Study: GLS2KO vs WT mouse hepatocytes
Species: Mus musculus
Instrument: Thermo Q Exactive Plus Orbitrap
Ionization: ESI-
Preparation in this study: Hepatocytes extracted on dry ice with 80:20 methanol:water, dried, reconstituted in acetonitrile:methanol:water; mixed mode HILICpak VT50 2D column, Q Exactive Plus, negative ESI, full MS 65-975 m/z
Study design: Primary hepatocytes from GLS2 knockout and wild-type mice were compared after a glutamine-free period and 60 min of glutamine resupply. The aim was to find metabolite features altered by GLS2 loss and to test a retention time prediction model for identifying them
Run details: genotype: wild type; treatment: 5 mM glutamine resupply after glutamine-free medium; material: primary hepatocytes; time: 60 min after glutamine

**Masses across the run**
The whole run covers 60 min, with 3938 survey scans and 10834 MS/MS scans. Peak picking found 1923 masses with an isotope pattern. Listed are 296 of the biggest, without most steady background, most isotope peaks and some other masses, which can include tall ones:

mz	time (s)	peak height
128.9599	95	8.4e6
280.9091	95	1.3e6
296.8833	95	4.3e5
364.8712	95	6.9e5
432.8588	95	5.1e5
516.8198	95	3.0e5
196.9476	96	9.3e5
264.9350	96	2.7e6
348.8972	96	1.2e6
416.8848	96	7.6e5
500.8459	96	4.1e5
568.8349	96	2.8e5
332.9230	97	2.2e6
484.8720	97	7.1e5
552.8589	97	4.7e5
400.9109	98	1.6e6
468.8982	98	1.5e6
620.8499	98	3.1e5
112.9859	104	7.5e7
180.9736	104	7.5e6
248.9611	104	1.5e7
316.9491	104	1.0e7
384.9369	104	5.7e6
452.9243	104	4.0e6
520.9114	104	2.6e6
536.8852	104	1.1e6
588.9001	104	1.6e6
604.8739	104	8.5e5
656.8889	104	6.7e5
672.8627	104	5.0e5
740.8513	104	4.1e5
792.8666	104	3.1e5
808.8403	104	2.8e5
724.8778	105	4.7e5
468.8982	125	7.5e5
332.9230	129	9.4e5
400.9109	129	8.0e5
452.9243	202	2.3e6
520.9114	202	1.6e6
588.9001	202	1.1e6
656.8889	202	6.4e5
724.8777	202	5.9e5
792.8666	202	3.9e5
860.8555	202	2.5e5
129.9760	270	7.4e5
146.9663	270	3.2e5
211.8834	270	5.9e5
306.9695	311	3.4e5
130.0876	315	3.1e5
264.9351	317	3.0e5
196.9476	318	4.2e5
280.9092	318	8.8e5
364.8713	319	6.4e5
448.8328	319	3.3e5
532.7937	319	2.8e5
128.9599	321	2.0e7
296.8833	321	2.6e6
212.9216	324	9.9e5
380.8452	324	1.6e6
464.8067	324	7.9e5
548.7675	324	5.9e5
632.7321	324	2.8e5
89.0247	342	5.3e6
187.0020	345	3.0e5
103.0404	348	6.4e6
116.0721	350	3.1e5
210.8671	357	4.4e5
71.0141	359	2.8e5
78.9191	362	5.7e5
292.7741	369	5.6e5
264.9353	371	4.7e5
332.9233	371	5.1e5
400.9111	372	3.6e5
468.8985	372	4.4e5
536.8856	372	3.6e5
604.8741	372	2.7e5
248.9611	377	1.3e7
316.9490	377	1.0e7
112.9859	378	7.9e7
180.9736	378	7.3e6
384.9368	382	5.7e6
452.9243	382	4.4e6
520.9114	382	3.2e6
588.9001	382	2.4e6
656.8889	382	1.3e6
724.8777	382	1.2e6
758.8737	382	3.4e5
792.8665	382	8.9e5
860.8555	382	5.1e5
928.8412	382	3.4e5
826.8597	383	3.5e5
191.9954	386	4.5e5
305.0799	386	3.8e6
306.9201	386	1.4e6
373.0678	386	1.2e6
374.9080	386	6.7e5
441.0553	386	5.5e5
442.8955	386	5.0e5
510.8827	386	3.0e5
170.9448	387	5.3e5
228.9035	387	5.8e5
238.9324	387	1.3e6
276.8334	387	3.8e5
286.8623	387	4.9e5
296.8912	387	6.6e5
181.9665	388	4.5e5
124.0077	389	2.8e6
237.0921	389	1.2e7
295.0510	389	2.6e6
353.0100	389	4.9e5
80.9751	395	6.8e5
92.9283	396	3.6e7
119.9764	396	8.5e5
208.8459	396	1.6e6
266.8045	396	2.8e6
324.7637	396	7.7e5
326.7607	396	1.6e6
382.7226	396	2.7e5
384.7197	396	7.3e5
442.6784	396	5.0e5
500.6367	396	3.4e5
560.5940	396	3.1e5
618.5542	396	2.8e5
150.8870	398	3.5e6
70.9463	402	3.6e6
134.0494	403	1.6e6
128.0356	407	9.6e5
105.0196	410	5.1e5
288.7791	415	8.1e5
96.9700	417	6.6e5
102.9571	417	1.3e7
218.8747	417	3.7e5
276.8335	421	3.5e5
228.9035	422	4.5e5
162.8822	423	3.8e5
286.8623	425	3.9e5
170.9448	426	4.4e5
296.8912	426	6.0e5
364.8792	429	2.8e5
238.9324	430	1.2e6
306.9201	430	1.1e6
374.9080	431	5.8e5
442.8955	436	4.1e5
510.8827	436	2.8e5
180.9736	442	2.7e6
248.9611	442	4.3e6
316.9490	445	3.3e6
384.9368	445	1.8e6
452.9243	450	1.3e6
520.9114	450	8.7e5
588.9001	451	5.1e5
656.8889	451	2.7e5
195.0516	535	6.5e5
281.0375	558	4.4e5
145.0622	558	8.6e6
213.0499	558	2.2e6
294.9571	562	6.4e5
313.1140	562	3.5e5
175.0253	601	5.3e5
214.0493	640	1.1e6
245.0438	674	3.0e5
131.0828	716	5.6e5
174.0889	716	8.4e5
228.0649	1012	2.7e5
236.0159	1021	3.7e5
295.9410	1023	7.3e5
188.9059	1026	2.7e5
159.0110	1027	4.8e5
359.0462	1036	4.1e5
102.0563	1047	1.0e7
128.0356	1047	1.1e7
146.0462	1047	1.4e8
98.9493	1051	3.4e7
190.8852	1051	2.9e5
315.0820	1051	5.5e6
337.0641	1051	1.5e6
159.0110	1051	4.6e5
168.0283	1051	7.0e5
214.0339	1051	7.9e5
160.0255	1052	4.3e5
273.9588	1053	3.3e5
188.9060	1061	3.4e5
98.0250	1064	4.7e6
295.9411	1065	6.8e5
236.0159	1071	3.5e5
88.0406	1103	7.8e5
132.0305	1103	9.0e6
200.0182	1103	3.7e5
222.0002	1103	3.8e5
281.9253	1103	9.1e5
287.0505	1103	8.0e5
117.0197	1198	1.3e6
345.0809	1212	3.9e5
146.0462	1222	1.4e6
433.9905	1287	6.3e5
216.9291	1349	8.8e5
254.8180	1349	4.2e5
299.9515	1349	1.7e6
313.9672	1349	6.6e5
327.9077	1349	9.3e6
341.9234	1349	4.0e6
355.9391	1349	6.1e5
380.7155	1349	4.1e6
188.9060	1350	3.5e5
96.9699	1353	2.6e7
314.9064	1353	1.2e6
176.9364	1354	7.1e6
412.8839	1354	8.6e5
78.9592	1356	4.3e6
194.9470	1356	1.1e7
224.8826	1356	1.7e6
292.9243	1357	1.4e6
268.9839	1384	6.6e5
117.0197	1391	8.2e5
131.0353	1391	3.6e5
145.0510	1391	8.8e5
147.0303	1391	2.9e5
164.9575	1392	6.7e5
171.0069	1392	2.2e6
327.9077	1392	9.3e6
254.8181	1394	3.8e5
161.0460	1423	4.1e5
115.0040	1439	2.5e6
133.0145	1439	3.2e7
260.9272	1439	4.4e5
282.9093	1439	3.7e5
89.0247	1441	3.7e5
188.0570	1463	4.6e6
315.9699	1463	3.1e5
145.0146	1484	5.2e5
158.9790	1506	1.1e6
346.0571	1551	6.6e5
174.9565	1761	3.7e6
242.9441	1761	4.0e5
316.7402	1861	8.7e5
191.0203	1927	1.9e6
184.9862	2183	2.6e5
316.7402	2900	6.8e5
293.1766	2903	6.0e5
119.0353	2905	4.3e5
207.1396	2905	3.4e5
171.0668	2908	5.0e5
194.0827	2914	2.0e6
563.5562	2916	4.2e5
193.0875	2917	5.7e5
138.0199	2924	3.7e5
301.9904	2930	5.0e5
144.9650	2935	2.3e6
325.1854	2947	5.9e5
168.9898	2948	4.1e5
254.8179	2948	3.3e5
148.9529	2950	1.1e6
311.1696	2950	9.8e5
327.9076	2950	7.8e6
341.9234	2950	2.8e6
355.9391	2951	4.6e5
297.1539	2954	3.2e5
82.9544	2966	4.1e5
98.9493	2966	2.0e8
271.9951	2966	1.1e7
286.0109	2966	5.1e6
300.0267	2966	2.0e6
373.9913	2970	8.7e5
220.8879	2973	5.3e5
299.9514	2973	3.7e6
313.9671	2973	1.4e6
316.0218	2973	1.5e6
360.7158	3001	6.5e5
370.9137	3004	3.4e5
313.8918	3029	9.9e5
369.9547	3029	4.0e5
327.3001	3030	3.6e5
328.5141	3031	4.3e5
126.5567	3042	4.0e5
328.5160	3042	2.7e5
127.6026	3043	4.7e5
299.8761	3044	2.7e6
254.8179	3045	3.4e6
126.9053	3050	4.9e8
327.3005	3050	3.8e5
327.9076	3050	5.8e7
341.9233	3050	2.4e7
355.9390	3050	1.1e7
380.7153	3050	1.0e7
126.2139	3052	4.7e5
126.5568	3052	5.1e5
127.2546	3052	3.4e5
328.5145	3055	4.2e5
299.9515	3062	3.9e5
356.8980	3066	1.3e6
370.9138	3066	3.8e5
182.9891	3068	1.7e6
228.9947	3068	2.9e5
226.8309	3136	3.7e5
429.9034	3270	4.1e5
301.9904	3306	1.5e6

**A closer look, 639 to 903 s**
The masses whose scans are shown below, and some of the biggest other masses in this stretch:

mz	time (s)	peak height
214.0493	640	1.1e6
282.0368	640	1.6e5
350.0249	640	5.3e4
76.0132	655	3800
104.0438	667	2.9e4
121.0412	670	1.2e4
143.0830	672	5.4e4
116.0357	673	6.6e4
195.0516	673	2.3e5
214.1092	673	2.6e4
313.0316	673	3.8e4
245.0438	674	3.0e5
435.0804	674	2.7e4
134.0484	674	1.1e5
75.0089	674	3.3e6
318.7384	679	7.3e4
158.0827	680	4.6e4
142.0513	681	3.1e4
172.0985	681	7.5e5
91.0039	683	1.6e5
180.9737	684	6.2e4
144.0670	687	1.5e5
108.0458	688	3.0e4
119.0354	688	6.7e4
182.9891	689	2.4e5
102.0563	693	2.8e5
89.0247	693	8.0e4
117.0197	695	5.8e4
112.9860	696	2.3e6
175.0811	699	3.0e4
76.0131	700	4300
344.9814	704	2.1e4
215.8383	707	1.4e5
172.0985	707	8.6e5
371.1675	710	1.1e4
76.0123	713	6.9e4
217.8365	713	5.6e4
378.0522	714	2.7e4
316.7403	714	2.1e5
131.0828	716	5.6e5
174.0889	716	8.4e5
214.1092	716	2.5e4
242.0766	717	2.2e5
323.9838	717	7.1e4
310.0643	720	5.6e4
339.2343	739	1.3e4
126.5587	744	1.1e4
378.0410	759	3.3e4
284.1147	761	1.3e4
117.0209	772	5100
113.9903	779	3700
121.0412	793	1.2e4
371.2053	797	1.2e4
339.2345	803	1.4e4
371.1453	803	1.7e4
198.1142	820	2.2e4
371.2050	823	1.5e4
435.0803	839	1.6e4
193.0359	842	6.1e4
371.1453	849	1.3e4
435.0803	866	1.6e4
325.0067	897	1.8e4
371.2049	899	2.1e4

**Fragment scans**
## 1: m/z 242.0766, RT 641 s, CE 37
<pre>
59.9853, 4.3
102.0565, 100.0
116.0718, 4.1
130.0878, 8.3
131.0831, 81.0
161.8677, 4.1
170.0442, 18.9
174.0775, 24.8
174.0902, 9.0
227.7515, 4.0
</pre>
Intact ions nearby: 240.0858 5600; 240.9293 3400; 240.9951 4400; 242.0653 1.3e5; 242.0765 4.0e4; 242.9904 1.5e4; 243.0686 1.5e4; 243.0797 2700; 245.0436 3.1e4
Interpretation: Not annotated. The spectrum may be mixed.

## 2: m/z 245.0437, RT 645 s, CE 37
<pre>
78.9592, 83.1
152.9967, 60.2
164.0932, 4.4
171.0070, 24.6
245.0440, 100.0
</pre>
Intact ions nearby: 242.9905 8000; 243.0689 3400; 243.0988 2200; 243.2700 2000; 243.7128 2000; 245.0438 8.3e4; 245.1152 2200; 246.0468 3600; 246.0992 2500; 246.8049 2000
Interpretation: Assigned product ions: 171.0070 C3H8O6P-, 152.9967 C3H6O5P-, 78.9592 O3P-. Ion formula C6H14O8P-; adduct and structure open.

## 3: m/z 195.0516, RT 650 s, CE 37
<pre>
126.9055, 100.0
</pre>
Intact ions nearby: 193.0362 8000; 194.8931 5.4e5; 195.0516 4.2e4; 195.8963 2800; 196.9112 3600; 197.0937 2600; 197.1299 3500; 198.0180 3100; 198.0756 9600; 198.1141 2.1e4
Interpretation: Ion formula probably C6H11O7-. This scan alone may not settle the call. Some main peaks are unassigned, so the spectrum may be mixed. The spectrum may be mixed.

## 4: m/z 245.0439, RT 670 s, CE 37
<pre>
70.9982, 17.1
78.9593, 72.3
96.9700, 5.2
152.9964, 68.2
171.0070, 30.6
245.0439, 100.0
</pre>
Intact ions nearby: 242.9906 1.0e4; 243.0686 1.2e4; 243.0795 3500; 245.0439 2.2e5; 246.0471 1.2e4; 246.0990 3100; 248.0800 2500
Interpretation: Peaks explained: 171.0070 C3H8O6P-, 152.9964 C3H6O5P-, 96.9700 H2O4P-, 78.9593 O3P-. Ion formula C6H14O8P-; adduct and structure open.

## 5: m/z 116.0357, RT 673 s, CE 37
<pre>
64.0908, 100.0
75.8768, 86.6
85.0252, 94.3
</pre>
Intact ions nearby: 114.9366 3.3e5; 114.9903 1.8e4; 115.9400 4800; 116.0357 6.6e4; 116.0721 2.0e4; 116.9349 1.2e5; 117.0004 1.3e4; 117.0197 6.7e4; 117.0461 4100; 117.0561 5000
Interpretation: Ion C4H6NO3-, likely [M-H]- of C4H7NO3; structure open. Some main peaks are unassigned, so the spectrum may be mixed.

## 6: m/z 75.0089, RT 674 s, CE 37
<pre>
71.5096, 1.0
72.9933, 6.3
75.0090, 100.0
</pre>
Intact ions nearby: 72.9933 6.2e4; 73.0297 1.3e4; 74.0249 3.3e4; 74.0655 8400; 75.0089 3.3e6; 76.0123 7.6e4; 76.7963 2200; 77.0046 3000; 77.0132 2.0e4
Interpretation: Ion formula C2H3O3-; adduct and structure open. Possibly formed in the source.

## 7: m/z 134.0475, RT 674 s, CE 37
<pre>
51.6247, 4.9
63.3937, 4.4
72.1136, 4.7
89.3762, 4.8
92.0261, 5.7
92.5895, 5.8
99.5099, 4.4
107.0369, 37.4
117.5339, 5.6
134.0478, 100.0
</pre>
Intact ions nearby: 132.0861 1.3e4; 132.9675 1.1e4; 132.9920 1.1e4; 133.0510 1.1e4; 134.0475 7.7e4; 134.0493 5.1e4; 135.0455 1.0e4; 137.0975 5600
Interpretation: Mass differences fit HCN to 107.0369. Assigned product ions: 107.0369 C4H3N4-, 92.0261 C4H2N3-. Ion formula C5H4N5-; adduct and structure open.

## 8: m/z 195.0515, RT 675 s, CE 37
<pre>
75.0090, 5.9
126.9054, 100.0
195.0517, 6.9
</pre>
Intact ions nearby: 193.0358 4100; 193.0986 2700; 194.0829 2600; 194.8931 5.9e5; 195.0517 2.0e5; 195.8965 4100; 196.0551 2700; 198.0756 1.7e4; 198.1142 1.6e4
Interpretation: Ion formula C6H11O7-; adduct and structure open. Some main peaks are unassigned, so the spectrum may be mixed. The spectrum may be mixed.

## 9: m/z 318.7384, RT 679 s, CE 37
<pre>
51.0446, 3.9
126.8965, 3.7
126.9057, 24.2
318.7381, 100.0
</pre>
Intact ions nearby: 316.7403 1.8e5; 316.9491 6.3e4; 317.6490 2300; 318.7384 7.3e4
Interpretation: Likely inorganic or metal-containing ion. This scan alone may not settle the call.

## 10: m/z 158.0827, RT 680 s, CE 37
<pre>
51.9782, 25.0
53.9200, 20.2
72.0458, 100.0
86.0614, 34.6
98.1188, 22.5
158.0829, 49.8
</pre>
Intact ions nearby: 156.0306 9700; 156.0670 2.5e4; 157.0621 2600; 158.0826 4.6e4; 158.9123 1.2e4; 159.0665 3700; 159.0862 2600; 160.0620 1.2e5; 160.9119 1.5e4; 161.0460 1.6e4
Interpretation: Peaks explained: 86.0614 C4H8NO-, 72.0458 C3H6NO-. Ion C7H12NO3-, likely [M-H]- of C7H13NO3; structure open.

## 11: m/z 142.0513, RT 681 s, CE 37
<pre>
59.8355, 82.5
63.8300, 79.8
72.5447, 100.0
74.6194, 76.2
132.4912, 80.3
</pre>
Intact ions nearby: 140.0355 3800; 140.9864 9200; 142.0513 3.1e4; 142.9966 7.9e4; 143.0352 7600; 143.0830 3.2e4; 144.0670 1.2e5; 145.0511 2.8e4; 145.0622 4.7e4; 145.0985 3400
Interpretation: Ion formula C6H8NO3-; adduct and structure open. This scan alone may not settle the call. Some main peaks are unassigned, so the spectrum may be mixed.

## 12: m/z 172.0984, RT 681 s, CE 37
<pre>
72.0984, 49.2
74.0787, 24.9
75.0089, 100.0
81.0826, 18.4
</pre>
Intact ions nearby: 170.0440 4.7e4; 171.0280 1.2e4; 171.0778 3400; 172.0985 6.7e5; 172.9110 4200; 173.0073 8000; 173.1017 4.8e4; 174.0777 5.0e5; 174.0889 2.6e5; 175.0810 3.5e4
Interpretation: Ion C8H14NO3-, likely [M-H]- of C8H15NO3; structure open.

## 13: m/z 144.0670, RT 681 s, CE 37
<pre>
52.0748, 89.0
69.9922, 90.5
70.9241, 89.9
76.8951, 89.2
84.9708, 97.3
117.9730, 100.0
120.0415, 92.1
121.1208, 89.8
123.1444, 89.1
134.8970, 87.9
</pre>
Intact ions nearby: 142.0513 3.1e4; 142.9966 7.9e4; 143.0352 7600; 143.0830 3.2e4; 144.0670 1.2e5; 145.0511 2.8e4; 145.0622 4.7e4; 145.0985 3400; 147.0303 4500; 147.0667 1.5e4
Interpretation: Ion formula probably C6H10NO3-. Some main peaks are unassigned, so the spectrum may be mixed.

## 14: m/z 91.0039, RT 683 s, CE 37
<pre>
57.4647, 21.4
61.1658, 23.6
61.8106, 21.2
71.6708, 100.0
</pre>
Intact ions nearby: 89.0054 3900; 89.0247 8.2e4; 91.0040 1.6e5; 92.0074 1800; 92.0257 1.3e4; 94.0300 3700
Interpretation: Ion formula probably C2H3O4-. This scan alone may not settle the call. Some main peaks are unassigned, so the spectrum may be mixed.

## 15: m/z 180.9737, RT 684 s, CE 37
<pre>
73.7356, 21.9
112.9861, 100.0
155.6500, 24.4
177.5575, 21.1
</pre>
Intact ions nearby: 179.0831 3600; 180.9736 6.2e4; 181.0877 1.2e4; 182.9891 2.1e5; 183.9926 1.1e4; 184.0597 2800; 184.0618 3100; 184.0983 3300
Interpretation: [M-H+HCOONa]- of C2HF3O2, probably Trifluoroacetic acid, O=C(O)C(F)(F)F. Another ion of the same compound would help confirm this.

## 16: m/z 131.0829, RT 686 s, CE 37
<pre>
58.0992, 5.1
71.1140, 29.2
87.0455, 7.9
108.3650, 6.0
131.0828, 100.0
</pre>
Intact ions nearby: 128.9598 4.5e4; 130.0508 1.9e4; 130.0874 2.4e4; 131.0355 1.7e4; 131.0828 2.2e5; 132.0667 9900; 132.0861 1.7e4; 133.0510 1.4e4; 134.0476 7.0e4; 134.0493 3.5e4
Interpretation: Ion formula C5H11N2O2-; adduct and structure open. This scan alone may not settle the call.

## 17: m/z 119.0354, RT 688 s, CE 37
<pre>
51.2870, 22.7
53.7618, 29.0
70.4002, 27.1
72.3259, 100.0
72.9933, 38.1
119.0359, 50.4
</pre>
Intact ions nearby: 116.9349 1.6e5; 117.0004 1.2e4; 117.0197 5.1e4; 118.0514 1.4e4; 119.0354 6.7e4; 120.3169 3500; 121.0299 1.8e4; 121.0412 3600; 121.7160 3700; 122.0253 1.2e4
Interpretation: Mass differences fit C2H6O to 72.9933. Ion formula C4H7O4-; adduct and structure open. This scan alone may not settle the call. Some main peaks are unassigned, so the spectrum may be mixed.

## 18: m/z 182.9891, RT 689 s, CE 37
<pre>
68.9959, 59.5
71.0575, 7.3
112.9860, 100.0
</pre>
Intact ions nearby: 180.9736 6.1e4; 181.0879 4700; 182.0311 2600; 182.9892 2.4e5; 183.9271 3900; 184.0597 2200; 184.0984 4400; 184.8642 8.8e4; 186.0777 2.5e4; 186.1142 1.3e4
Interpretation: Assigned ions: 112.9860 C2F3O2-, 68.9959 CF3-. Ion formula C3HF6O2-; adduct and structure open.

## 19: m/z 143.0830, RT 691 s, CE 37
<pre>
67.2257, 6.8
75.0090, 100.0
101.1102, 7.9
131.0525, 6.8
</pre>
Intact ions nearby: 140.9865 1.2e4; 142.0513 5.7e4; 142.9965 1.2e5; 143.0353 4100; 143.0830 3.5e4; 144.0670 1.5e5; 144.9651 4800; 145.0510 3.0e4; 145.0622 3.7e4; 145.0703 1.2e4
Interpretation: Ion formula C6H11N2O2-; adduct and structure open. Some main peaks are unassigned, so the spectrum may be mixed. The spectrum may be mixed.

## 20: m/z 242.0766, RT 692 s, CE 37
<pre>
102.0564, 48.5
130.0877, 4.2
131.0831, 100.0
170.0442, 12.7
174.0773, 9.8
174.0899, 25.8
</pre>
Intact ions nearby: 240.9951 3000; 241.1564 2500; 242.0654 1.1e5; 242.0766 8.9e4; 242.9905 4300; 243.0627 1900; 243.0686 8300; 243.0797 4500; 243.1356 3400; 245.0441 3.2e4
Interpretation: Ion C7H13N3NaO5-, likely [M-H+HCOONa]- of C6H13N3O3; structure open. Another ion of the same compound would help confirm this.

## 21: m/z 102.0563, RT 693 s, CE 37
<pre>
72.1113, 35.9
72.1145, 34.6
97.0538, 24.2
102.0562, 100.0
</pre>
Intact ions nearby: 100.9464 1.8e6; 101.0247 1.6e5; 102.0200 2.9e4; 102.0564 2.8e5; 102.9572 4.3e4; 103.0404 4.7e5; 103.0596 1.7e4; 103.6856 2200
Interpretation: Ion formula C4H8NO2-; adduct and structure open. This scan alone may not settle the call.

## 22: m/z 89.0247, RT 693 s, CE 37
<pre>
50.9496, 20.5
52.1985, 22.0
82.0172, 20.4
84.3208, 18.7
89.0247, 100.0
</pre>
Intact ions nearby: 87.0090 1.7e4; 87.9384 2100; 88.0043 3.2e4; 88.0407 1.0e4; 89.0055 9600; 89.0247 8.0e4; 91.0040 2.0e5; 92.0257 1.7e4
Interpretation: Ion formula probably C3H5O3-. This scan alone may not settle the call.

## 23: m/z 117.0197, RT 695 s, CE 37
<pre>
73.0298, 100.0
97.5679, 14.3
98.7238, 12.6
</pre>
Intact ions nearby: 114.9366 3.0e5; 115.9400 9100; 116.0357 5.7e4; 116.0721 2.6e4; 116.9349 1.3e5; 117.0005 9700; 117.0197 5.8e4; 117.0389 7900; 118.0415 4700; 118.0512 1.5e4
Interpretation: Mass differences fit CO2 to 73.0298. Ion formula C4H5O4-; adduct and structure open. This scan alone may not settle the call. The spectrum may be mixed.

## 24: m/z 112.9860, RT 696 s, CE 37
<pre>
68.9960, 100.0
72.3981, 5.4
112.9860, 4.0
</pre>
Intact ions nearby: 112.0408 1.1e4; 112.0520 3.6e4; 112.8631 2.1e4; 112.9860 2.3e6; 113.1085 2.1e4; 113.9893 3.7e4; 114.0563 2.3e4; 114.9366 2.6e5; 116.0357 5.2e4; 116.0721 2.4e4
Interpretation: Mass differences fit CO2 to 68.9960. Ion C2F3O2-, likely [M-H]- of C2HF3O2; structure open. Class: Carboxylic acids and derivatives. This scan alone may not settle the call.
Structure candidates for C2HF3O2 [M-H]-, most likely first:
  Trifluoroacetic acid, O=C(O)C(F)(F)F (48%)
  2,2-difluoro-2-hydroxyacetyl fluoride, O=C(F)C(O)(F)F (13%)
  fluoro 2,2-difluoroacetate, O=C(OF)C(F)F (3%)
  none of these (36%)

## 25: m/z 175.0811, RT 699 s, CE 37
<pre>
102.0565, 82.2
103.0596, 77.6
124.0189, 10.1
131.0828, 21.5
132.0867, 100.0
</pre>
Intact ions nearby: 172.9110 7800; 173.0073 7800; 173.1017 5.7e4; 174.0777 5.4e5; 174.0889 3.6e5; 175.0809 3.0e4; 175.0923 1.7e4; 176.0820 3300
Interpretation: Ion formula C7H12NO4-; adduct and structure open. The selected precursor is its M+1 isotope peak.

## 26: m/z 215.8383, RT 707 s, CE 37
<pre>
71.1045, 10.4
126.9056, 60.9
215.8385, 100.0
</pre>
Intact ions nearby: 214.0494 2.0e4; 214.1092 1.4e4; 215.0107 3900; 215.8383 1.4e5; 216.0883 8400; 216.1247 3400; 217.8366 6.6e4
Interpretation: Likely inorganic or metal-containing ion.

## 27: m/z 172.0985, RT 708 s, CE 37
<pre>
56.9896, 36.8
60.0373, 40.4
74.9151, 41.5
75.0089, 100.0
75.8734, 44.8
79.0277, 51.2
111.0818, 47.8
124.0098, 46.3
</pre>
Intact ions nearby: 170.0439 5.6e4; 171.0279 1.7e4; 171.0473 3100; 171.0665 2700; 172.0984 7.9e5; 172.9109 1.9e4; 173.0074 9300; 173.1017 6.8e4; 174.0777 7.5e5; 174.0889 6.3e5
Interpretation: Peaks explained: 111.0818 C7H11O-, 75.0089 C2H3O3-. Ion formula probably C8H14NO3-. Some main peaks are unassigned, so the spectrum may be mixed.

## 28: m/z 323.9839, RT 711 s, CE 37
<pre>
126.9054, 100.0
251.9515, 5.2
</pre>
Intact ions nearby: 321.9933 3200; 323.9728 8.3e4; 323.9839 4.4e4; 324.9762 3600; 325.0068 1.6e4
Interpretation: Likely inorganic or metal-containing ion. The spectrum may be mixed.

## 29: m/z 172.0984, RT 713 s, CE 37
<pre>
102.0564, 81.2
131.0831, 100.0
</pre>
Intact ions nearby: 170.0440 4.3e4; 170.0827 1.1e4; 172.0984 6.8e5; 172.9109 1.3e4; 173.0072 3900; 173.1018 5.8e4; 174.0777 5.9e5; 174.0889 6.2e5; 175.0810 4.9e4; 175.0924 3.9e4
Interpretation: Ion C8H14NO3-, likely [M-H]- of C8H15NO3; structure open. Some main peaks are unassigned, so the spectrum may be mixed.

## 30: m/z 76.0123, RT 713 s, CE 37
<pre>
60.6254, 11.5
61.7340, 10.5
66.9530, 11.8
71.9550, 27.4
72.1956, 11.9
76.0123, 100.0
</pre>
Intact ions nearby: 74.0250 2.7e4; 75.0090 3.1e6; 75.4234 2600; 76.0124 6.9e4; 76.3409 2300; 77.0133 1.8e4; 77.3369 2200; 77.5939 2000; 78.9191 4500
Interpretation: Ion formula C2H3O3-; adduct and structure open. The selected precursor is its M+1 isotope peak.

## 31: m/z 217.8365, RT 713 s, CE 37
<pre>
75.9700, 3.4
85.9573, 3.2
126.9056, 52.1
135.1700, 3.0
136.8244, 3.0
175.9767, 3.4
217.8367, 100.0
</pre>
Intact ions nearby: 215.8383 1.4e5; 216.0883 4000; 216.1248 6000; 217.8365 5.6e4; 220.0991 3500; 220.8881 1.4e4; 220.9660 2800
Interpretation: Likely inorganic or metal-containing ion.

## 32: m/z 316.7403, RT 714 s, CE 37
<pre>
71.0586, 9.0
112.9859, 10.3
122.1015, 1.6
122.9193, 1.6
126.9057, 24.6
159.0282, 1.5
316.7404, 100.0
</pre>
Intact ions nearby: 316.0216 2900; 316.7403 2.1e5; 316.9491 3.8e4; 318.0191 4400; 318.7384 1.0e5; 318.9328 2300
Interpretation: Likely inorganic or metal-containing ion.

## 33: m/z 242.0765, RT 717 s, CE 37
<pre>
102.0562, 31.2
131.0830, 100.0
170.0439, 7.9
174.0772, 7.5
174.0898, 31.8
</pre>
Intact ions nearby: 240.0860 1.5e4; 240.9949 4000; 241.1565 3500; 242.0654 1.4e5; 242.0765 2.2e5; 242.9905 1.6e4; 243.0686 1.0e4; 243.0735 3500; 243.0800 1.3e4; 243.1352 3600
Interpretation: Ion formula probably C7H13N3NaO5-. Another ion of the same compound would help confirm this.

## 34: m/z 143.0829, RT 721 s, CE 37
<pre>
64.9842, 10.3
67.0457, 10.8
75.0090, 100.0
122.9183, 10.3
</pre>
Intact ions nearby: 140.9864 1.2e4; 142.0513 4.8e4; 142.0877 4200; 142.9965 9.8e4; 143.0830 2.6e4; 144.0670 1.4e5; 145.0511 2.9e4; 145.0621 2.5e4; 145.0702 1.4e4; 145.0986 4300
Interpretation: Ion formula C6H11N2O2-; adduct and structure open. Some main peaks are unassigned, so the spectrum may be mixed. The spectrum may be mixed.

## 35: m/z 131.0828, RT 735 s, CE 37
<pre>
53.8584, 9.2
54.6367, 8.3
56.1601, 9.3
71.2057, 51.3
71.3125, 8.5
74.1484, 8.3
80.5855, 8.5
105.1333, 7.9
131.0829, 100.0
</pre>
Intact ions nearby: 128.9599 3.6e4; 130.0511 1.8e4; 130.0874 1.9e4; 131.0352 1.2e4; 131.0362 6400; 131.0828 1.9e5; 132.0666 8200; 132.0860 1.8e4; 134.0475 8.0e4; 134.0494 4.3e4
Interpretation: Ion formula probably C5H11N2O2-. This scan alone may not settle the call.

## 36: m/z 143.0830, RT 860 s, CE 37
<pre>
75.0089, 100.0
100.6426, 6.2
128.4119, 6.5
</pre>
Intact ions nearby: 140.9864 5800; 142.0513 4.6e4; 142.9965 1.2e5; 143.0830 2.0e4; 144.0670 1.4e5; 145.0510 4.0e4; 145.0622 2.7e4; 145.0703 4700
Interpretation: Ion formula C6H11N2O2-; adduct and structure open. This scan alone may not settle the call. Some main peaks are unassigned, so the spectrum may be mixed. The spectrum may be mixed.

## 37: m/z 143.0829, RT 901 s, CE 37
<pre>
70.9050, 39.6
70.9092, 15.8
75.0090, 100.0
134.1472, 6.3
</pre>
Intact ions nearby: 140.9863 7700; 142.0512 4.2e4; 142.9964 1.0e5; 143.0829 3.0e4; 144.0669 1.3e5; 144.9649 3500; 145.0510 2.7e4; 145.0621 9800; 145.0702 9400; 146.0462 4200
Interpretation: Ion formula probably C6H11N2O2-. Some main peaks are unassigned, so the spectrum may be mixed. The spectrum may be mixed.

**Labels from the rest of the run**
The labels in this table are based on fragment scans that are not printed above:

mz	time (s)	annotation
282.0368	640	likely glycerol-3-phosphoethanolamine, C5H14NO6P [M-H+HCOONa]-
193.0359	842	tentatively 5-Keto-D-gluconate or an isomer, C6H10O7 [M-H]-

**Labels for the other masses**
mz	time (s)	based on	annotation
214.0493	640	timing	probably [M-H]- of the molecule that gives 282.0368 (likely glycerol-3-phosphoethanolamine)
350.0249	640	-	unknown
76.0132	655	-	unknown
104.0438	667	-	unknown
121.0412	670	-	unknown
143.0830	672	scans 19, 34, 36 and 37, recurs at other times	probably C6H11N2O2- (the spectrum may be mixed) (perhaps background, or a peak's tail)
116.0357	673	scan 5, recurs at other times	probably C4H7NO3 [M-H]- (the spectrum may be mixed) (perhaps background, or a peak's tail)
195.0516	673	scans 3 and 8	tentatively C6H11O7- (the spectrum may be mixed)
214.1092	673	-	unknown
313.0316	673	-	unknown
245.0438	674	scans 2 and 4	C6H14O8P-
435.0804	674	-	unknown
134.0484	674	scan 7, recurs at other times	C5H4N5- (perhaps background, or a peak's tail)
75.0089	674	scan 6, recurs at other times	probably C2H3O3- (perhaps background, or a peak's tail)
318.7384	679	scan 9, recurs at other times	probably an inorganic or metal-containing ion (perhaps background, or a peak's tail)
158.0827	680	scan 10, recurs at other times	probably C7H13NO3 [M-H]- (perhaps background, or a peak's tail)
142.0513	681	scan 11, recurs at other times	probably C6H8NO3- (the spectrum may be mixed) (perhaps background, or a peak's tail)
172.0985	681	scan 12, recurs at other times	probably C8H15NO3 [M-H]- (perhaps background, or a peak's tail)
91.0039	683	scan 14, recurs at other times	tentatively C2H3O4- (the spectrum may be mixed) (perhaps background, or a peak's tail)
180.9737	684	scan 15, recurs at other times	likely Trifluoroacetic acid, C2HF3O2 [M-H+HCOONa]-, usually a lab contaminant (perhaps background, or a peak's tail)
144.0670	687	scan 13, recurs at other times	tentatively C6H10NO3- (the spectrum may be mixed) (perhaps background, or a peak's tail)
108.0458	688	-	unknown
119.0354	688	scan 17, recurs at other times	probably C4H7O4- (the spectrum may be mixed) (perhaps background, or a peak's tail)
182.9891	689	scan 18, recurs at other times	C3HF6O2- (perhaps background, or a peak's tail)
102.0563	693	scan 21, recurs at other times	probably C4H8NO2- (perhaps background, or a peak's tail)
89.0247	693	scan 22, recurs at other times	tentatively C3H5O3- (perhaps background, or a peak's tail)
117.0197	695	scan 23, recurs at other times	probably C4H5O4- (the spectrum may be mixed) (perhaps background, or a peak's tail)
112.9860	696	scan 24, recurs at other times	probably C2HF3O2 [M-H]- (perhaps background, or a peak's tail)
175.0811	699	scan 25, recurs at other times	perhaps an isotope peak of C7H12NO4- (perhaps background, or a peak's tail)
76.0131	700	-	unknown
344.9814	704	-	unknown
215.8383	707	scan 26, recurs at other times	probably an inorganic or metal-containing ion (perhaps background, or a peak's tail)
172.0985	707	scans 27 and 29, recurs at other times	probably C8H15NO3 [M-H]- (the spectrum may be mixed) (perhaps background, or a peak's tail)
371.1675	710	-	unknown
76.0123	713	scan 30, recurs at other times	perhaps an isotope peak of C2H3O3- (perhaps background, or a peak's tail)
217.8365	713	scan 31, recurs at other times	probably an inorganic or metal-containing ion (perhaps background, or a peak's tail)
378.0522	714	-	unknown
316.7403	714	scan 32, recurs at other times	probably an inorganic or metal-containing ion (perhaps background, or a peak's tail)
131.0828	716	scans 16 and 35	probably C5H11N2O2-
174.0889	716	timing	probably [M-H]- of the molecule that gives 242.0766 (C6H13N3O3)
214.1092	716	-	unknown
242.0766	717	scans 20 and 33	probably C6H13N3O3 [M-H+HCOONa]-
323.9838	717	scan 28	probably an inorganic or metal-containing ion
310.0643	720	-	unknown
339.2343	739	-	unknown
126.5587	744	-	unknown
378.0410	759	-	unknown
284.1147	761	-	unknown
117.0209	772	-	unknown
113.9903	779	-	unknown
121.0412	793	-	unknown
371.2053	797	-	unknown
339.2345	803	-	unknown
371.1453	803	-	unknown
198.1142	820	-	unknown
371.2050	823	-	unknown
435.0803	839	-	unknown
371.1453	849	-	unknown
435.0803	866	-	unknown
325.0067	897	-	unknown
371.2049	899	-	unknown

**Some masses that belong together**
- At 640 s, 2 masses probably come from one molecule, likely glycerol-3-phosphoethanolamine (C5H14NO6P): 282.0368 [M-H+HCOONa]- and 214.0493 [M-H]-.
- At 717 s, 2 masses probably come from one molecule, C6H13N3O3: 242.0766 [M-H+HCOONa]- and 174.0889 [M-H]-.